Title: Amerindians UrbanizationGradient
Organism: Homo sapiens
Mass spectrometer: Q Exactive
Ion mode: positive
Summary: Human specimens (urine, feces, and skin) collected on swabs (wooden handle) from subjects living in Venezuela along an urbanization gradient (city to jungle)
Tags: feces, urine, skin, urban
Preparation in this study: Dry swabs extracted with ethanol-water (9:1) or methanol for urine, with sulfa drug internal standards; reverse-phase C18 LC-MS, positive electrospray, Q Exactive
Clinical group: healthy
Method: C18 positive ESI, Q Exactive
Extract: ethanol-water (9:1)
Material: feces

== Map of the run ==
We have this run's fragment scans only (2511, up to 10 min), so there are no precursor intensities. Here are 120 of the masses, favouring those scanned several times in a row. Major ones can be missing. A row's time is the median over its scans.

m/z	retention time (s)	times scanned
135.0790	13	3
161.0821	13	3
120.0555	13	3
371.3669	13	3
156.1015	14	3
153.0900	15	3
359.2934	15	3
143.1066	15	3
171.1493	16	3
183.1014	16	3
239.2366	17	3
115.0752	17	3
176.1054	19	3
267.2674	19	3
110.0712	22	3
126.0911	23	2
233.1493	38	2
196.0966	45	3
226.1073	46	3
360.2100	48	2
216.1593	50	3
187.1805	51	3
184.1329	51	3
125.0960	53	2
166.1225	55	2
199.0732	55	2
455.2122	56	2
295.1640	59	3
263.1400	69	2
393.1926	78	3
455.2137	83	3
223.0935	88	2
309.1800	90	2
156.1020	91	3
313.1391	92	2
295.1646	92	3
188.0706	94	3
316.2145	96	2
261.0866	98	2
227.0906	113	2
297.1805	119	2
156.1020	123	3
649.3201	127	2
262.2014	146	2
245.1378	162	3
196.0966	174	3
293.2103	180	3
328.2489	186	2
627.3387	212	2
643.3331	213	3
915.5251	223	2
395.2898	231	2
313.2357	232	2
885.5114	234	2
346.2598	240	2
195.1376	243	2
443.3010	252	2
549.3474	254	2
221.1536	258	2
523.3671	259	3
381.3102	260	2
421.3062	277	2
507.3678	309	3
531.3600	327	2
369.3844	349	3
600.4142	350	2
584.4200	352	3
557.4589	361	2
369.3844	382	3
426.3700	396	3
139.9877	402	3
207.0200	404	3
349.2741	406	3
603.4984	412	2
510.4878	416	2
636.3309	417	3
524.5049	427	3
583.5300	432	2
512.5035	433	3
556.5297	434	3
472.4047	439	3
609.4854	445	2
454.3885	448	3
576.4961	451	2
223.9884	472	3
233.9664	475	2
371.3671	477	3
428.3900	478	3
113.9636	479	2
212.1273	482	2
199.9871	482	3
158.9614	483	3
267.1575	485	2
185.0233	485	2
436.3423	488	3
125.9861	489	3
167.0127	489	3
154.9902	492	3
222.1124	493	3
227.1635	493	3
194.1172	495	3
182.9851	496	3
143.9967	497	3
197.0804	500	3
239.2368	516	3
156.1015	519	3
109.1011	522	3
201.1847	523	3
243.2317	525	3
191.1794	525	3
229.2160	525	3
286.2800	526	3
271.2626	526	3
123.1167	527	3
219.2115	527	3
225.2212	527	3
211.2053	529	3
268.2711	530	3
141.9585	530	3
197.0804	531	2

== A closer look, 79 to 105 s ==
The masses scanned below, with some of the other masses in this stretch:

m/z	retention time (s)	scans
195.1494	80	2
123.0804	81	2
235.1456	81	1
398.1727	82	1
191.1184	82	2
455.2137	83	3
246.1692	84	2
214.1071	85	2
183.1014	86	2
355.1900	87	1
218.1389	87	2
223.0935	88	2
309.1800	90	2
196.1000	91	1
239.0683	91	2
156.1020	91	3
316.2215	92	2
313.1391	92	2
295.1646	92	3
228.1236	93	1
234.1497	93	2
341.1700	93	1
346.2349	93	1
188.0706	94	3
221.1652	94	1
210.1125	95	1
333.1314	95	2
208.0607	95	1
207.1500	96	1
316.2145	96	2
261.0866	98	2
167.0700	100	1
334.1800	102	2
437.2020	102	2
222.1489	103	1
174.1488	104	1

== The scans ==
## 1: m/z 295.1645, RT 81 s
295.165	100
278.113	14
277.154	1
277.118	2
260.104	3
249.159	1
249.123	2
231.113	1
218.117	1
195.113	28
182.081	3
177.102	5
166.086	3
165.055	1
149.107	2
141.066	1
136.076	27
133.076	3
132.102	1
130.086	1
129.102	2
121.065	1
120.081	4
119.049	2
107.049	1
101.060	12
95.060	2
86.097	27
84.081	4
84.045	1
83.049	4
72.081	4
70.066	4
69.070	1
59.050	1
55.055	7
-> Likely formula C15H22N2O4 ([M+H]+, ion C15H23N2O4+). Confidence 0.77.
Peak formulas, by exact mass: 295.165 C15H23N2O4+ precursor; 277.154 C15H21N2O3+ (H2O lost); 249.159 C14H21N2O2+ (CH2O2 lost); 249.123 C13H17N2O3+ (C2H6O lost); 231.113 C13H15N2O2+; 218.117 C13H16NO2+ (C2H7NO2 lost); 195.113 C10H15N2O2+; 182.081 C9H12NO3+; 177.102 C10H13N2O+; 166.086 C9H12NO2+; 149.107 C9H13N2+; 136.076 C8H10NO+; 133.076 C8H9N2+; 130.086 C6H12NO2+; 129.102 C6H13N2O+; 120.081 C8H10N+; 119.049 C8H7O+; 107.049 C7H7O+; 101.060 C5H9O2+; 95.060 C5H7N2+; 86.097 C5H12N+; 84.081 C5H10N+; 84.045 C4H6NO+; 83.049 C5H7O+; 72.081 C4H10N+; 70.066 C4H8N+; 59.050 C3H7O+; 55.055 C4H7+

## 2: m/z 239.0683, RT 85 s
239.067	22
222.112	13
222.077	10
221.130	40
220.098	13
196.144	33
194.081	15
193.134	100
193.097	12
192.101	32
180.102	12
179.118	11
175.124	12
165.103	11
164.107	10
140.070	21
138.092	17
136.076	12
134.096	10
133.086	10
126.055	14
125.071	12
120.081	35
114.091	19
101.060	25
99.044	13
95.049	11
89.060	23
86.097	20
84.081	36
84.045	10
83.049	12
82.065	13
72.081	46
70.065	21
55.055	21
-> By mass alone: 134.096 C9H12N+, 120.081 C8H10N+, 89.060 C4H9O2+, 86.097 C5H12N+, 84.081 C5H10N+, 84.045 C4H6NO+, 82.065 C5H8N+, 72.081 C4H10N+, 70.065 C4H8N+, 55.055 C4H7+.

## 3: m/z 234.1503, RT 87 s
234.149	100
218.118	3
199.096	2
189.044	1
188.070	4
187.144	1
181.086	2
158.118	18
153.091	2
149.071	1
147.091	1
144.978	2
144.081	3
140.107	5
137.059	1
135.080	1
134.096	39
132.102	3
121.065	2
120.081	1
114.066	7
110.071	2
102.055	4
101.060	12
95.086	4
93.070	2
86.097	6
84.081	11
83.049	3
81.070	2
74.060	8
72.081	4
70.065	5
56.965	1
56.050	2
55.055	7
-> By mass alone: 144.081 C10H10N+, 134.096 C9H12N+, 102.055 C4H8NO2+, 95.086 C7H11+, 86.097 C5H12N+, 84.081 C5H10N+, 74.060 C3H8NO+, 72.081 C4H10N+, 70.065 C4H8N+, 55.055 C4H7+. Ranked ion formulas (unconfirmed): C14H20NO2+ 0.19.

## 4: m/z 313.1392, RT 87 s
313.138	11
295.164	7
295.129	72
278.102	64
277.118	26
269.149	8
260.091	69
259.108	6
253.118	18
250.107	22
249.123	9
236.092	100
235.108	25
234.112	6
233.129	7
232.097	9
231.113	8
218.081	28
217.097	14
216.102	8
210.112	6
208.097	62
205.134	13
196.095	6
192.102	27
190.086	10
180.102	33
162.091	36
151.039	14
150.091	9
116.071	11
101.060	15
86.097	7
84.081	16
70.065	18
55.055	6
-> Likely formula C14H20N2O6 ([M+H]+, ion C14H21N2O6+). Confidence 0.80.
Peak formulas, by exact mass: 313.138 C14H21N2O6+ precursor; 295.129 C14H19N2O5+ (H2O lost); 278.102 C14H16NO5+ (H2O + NH3 lost); 277.118 C14H17N2O4+ (2 H2O lost); 269.149 C13H21N2O4+ (CO2 lost); 260.091 C14H14NO4+ (2 H2O + NH3 lost); 259.108 C14H15N2O3+ (3 H2O lost); 253.118 C12H17N2O4+ (C2H4O2 lost); 250.107 C13H16NO4+ (CH5NO2 lost); 249.123 C13H17N2O3+ (CH2O2 + H2O lost); 236.092 C12H14NO4+ (C2H7NO2 lost); 235.108 C12H15N2O3+ (C2H6O3 lost); 234.112 C13H16NO3+ (CH5NO3 lost); 233.129 C13H17N2O2+ (CH4O4 lost); 232.097 C13H14NO3+; 231.113 C13H15N2O2+; 218.081 C12H12NO3+; 217.097 C12H13N2O2+; 216.102 C13H14NO2+; 210.112 C11H16NO3+; 208.097 C11H14NO3+; 205.134 C12H17N2O+; 196.095 C10H14NO3+; 192.102 C11H14NO2+; 190.086 C11H12NO2+; 180.102 C10H14NO2+; 162.091 C10H12NO+; 151.039 C8H7O3+; 150.091 C9H12NO+; 116.071 C5H10NO2+; 101.060 C5H9O2+; 86.097 C5H12N+; 84.081 C5H10N+; 70.065 C4H8N+; 55.055 C4H7+

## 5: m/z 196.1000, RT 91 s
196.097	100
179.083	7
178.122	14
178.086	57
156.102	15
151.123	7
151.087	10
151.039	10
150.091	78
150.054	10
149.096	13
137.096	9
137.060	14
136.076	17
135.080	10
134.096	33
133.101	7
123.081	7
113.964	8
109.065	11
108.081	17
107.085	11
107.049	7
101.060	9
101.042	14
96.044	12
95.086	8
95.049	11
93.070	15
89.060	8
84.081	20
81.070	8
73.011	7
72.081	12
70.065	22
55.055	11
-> By mass alone: 133.101 C10H13+, 89.060 C4H9O2+, 72.081 C4H10N+.

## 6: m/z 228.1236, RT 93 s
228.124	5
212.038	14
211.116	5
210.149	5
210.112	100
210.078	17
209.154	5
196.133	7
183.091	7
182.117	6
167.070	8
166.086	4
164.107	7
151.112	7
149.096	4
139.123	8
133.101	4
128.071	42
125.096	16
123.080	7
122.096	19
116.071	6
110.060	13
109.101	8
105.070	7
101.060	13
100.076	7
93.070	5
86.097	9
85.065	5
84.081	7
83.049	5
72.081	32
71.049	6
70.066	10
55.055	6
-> Likely formula C11H17NO4 ([M+H]+, ion C11H18NO4+). Confidence 0.84.
Peak formulas, by exact mass: 228.124 C11H18NO4+ precursor; 210.112 C11H16NO3+ (H2O lost); 182.117 C10H16NO2+ (CH2O2 lost); 167.070 C9H11O3+ (C2H7NO lost); 166.086 C9H12NO2+ (C2H6O2 lost); 164.107 C10H14NO+ (CH2O2 + H2O lost); 151.112 C10H15O+ (CH3NO3 lost); 149.096 C10H13O+ (CH5NO3 lost); 133.101 C10H13+ (CH5NO4 lost); 128.071 C6H10NO2+; 125.096 C8H13O+; 123.080 C8H11O+; 122.096 C8H12N+; 116.071 C5H10NO2+; 110.060 C6H8NO+; 109.101 C8H13+; 105.070 C8H9+; 101.060 C5H9O2+; 100.076 C5H10NO+; 93.070 C7H9+; 86.097 C5H12N+; 85.065 C5H9O+; 84.081 C5H10N+; 83.049 C5H7O+; 72.081 C4H10N+; 71.049 C4H7O+; 70.066 C4H8N+; 55.055 C4H7+

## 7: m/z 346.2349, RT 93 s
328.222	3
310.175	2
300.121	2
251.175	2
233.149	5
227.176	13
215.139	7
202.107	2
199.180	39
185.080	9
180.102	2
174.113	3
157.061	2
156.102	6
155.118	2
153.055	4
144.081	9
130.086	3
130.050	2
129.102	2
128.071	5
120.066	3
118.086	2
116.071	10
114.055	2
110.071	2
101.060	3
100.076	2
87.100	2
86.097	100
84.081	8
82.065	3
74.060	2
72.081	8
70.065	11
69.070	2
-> Likely formula C16H31N3O5 ([M+H]+, ion C16H32N3O5+). Confidence 0.96. Class: Polypeptides.
Peak formulas, by exact mass: 233.149 C10H21N2O4+; 227.176 C12H23N2O2+; 215.139 C10H19N2O3+; 199.180 C11H23N2O+; 185.080 C9H13O4+; 156.102 C8H14NO2+; 153.055 C8H9O3+; 144.081 C10H10N+; 128.071 C6H10NO2+; 116.071 C5H10NO2+; 86.097 C5H12N+; 84.081 C5H10N+; 72.081 C4H10N+; 70.065 C4H8N+

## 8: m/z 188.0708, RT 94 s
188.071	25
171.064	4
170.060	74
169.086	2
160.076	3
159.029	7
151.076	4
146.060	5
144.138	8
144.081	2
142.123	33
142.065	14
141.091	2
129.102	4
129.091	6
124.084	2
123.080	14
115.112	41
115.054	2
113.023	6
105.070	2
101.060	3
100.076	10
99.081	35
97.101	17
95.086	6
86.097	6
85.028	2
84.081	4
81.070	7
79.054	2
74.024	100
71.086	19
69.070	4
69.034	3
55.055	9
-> The ion is C11H10NO2+. Possibly formed in the source. Confidence 0.99.
Peak formulas, by exact mass: 188.071 C11H10NO2+ precursor; 170.060 C11H8NO+ (H2O lost); 146.060 C9H8NO+ (C2H2O lost); 142.065 C10H8N+ (CH2O2 lost); 74.024 C2H4NO2+

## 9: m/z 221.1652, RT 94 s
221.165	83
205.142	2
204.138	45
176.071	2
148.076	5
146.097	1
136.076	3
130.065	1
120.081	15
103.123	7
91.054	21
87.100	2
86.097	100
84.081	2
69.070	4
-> Likely formula C13H20N2O ([M+H]+, ion C13H21N2O+). Confidence 0.99. Class: Benzene and substituted derivatives.
Peak formulas, by exact mass: 221.165 C13H21N2O+ precursor; 204.138 C13H18NO+ (NH3 lost); 148.076 C9H10NO+ (C4H11N lost); 120.081 C8H10N+; 103.123 C5H15N2+; 91.054 C7H7+; 86.097 C5H12N+; 69.070 C5H9+
Candidates for C13H20N2O [M+H]+, with the chance of each: N-(5-aminopentyl)-2-phenylacetamide, NCCCCCNC(=O)Cc1ccccc1 (in silico) 0.23; none of these 0.77

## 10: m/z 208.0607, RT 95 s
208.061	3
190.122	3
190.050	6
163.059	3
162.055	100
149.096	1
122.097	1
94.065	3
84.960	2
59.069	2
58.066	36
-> Likely formula C10H9NO4 ([M+H]+, ion C10H10NO4+). Confidence 0.88.
Peak formulas, by exact mass: 208.061 C10H10NO4+ precursor; 190.050 C10H8NO3+ (H2O lost); 162.055 C9H8NO2+ (CH2O2 lost)

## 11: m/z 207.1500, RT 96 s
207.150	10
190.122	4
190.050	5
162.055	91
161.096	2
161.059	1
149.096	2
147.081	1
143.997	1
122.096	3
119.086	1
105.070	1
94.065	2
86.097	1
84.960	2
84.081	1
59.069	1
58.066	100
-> [M+H]+ of C12H18N2O; a weak lead is Norlidocaine, CCNCC(=O)Nc1c(C)cccc1C or something close to it. Confidence 0.57.
Peak formulas, by exact mass: 207.150 C12H19N2O+ precursor; 58.066 C3H8N+
Candidates for C12H18N2O [M+H]+, with the chance of each: Norlidocaine, CCNCC(=O)Nc1c(C)cccc1C 0.33; 2-amino-2',6'-butyroxylidide, CCC(N)C(=O)Nc1c(C)cccc1C 0.04; none of these 0.63

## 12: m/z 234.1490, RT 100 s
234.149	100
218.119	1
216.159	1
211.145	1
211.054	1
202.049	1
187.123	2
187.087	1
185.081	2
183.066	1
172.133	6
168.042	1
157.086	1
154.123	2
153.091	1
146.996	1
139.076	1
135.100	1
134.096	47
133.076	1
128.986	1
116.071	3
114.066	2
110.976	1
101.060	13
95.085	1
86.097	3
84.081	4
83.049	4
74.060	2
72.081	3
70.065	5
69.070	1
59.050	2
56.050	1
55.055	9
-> The ion is C14H20NO2+. Confidence 1.00.
Peak formulas, by exact mass: 234.149 C14H20NO2+ precursor; 154.123 C9H16NO+ (C5H4O lost); 134.096 C9H12N+; 116.071 C5H10NO2+; 101.060 C5H9O2+; 86.097 C5H12N+; 84.081 C5H10N+; 83.049 C5H7O+; 72.081 C4H10N+; 70.065 C4H8N+; 55.055 C4H7+
Candidates, with the chance of each: O=C(O)CCCC[n+]1ccc2c(c1)CCCC2 as [M]+ (in silico) 0.08; 4-(3,4-dihydro-1H-isoquinolin-2-yl)pentanoic acid, CC(CCC(=O)O)N1CCc2ccccc2C1 as [M+H]+ 0.03; O=C(O)CCCC[n+]1cccc2c1CCCC2 as [M]+ (in silico) 0.03; none of these 0.86

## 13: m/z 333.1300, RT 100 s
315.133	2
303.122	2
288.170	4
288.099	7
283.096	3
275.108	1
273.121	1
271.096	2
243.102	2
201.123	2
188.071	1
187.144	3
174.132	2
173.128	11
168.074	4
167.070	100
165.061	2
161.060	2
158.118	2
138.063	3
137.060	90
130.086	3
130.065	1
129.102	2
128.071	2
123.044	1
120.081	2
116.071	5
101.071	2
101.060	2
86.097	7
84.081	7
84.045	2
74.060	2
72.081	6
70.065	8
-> The ion is C18H21O6+. Confidence 1.00.
Peak formulas, by exact mass: 167.070 C9H11O3+; 137.060 C8H9O2+

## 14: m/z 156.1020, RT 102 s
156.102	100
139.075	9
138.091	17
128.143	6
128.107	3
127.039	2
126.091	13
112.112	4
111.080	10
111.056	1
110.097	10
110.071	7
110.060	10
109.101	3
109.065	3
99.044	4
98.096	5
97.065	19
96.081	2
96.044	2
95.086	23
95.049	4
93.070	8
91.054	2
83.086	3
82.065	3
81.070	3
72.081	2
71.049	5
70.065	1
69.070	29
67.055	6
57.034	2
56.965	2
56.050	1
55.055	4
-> The ion is C8H14NO2+. Confidence 0.99.
Peak formulas, by exact mass: 156.102 C8H14NO2+ precursor; 139.075 C8H11O2+ (NH3 lost); 138.091 C8H12NO+ (H2O lost); 128.107 C7H14NO+ (CO lost); 126.091 C7H12NO+ (CH2O lost); 112.112 C7H14N+ (CO2 lost); 111.080 C7H11O+ (CH3NO lost); 110.097 C7H12N+ (CH2O2 lost); 110.060 C6H8NO+ (C2H6O lost); 109.065 C7H9O+ (CH5NO lost); 99.044 C5H7O2+ (C3H7N lost); 98.096 C6H12N+ (C2H2O2 lost); 97.065 C6H9O+ (C2H5NO lost); 96.081 C6H10N+ (C2H4O2 lost); 96.044 C5H6NO+ (C3H8O lost); 95.086 C7H11+ (CH3NO2 lost); 95.049 C6H7O+ (C2H7NO lost); 93.070 C7H9+ (CH5NO2 lost); 91.054 C7H7+; 83.086 C6H11+ (C2H3NO2 lost); 82.065 C5H8N+ (C3H6O2 lost); 81.070 C6H9+ (C2H5NO2 lost); 72.081 C4H10N+ (C4H4O2 lost); 71.049 C4H7O+ (C4H7NO lost); 70.065 C4H8N+ (C4H6O2 lost); 69.070 C5H9+ (C3H5NO2 lost); 67.055 C5H7+ (C3H7NO2 lost); 57.034 C3H5O+ (C5H9NO lost); 56.050 C3H6N+; 55.055 C4H7+

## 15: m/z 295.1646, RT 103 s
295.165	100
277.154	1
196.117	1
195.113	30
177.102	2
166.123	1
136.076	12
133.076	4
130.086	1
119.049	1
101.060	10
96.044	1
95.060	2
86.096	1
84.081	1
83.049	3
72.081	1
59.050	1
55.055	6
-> The ion is C15H23N2O4+. Confidence 1.00.
Peak formulas, by exact mass: 295.165 C15H23N2O4+ precursor; 195.113 C10H15N2O2+; 177.102 C10H13N2O+; 136.076 C8H10NO+; 133.076 C8H9N2+; 101.060 C5H9O2+; 95.060 C5H7N2+; 86.096 C5H12N+; 84.081 C5H10N+; 83.049 C5H7O+; 55.055 C4H7+

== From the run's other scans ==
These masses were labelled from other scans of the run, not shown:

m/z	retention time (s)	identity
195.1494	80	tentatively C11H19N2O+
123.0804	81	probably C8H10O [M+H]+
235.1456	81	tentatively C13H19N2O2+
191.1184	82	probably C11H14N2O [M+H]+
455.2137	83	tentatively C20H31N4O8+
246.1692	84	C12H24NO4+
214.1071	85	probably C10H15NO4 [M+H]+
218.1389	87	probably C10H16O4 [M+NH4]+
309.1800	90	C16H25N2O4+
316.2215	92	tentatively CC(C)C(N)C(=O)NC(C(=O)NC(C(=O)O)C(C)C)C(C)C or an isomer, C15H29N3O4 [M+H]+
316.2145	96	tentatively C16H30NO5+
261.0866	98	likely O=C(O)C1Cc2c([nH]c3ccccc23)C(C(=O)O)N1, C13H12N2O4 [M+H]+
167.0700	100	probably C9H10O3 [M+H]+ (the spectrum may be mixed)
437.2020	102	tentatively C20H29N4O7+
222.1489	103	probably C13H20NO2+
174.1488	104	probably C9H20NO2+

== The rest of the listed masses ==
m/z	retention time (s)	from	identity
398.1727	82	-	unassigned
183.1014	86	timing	probably [M+H-H2O]+ of the molecule that gives 218.1389 (C10H16O4)
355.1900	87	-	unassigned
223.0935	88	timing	probably [M+Na]+ of the molecule that gives 218.1389 (C10H16O4)
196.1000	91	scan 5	unassigned
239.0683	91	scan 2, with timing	probably [M+K]+ of the molecule that gives 218.1389 (C10H16O4)
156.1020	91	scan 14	C8H14NO2+
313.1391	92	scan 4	probably C14H20N2O6 [M+H]+
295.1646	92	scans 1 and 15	probably C15H22N2O4 [M+H]+
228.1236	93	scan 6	probably C11H17NO4 [M+H]+
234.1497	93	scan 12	C14H20NO2+
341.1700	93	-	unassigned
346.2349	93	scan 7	probably C16H31N3O5 [M+H]+
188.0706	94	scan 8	C11H10NO2+
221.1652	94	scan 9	probably C13H20N2O [M+H]+
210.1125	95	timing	probably [M+H-H2O]+ of the molecule that gives 228.1236 (C11H17NO4)
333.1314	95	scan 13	C18H21O6+
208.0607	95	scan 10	probably C10H9NO4 [M+H]+
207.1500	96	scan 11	tentatively Norlidocaine or an isomer, C12H18N2O [M+H]+
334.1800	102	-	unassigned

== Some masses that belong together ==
- At 87 s, 4 masses probably come from one molecule, C10H16O4: 218.1389 [M+NH4]+, 223.0935 [M+Na]+, 239.0683 [M+K]+ and 183.1014 [M+H-H2O]+.
- At 93 s, 2 masses probably come from one molecule, C11H17NO4: 228.1236 [M+H]+ and 210.1125 [M+H-H2O]+.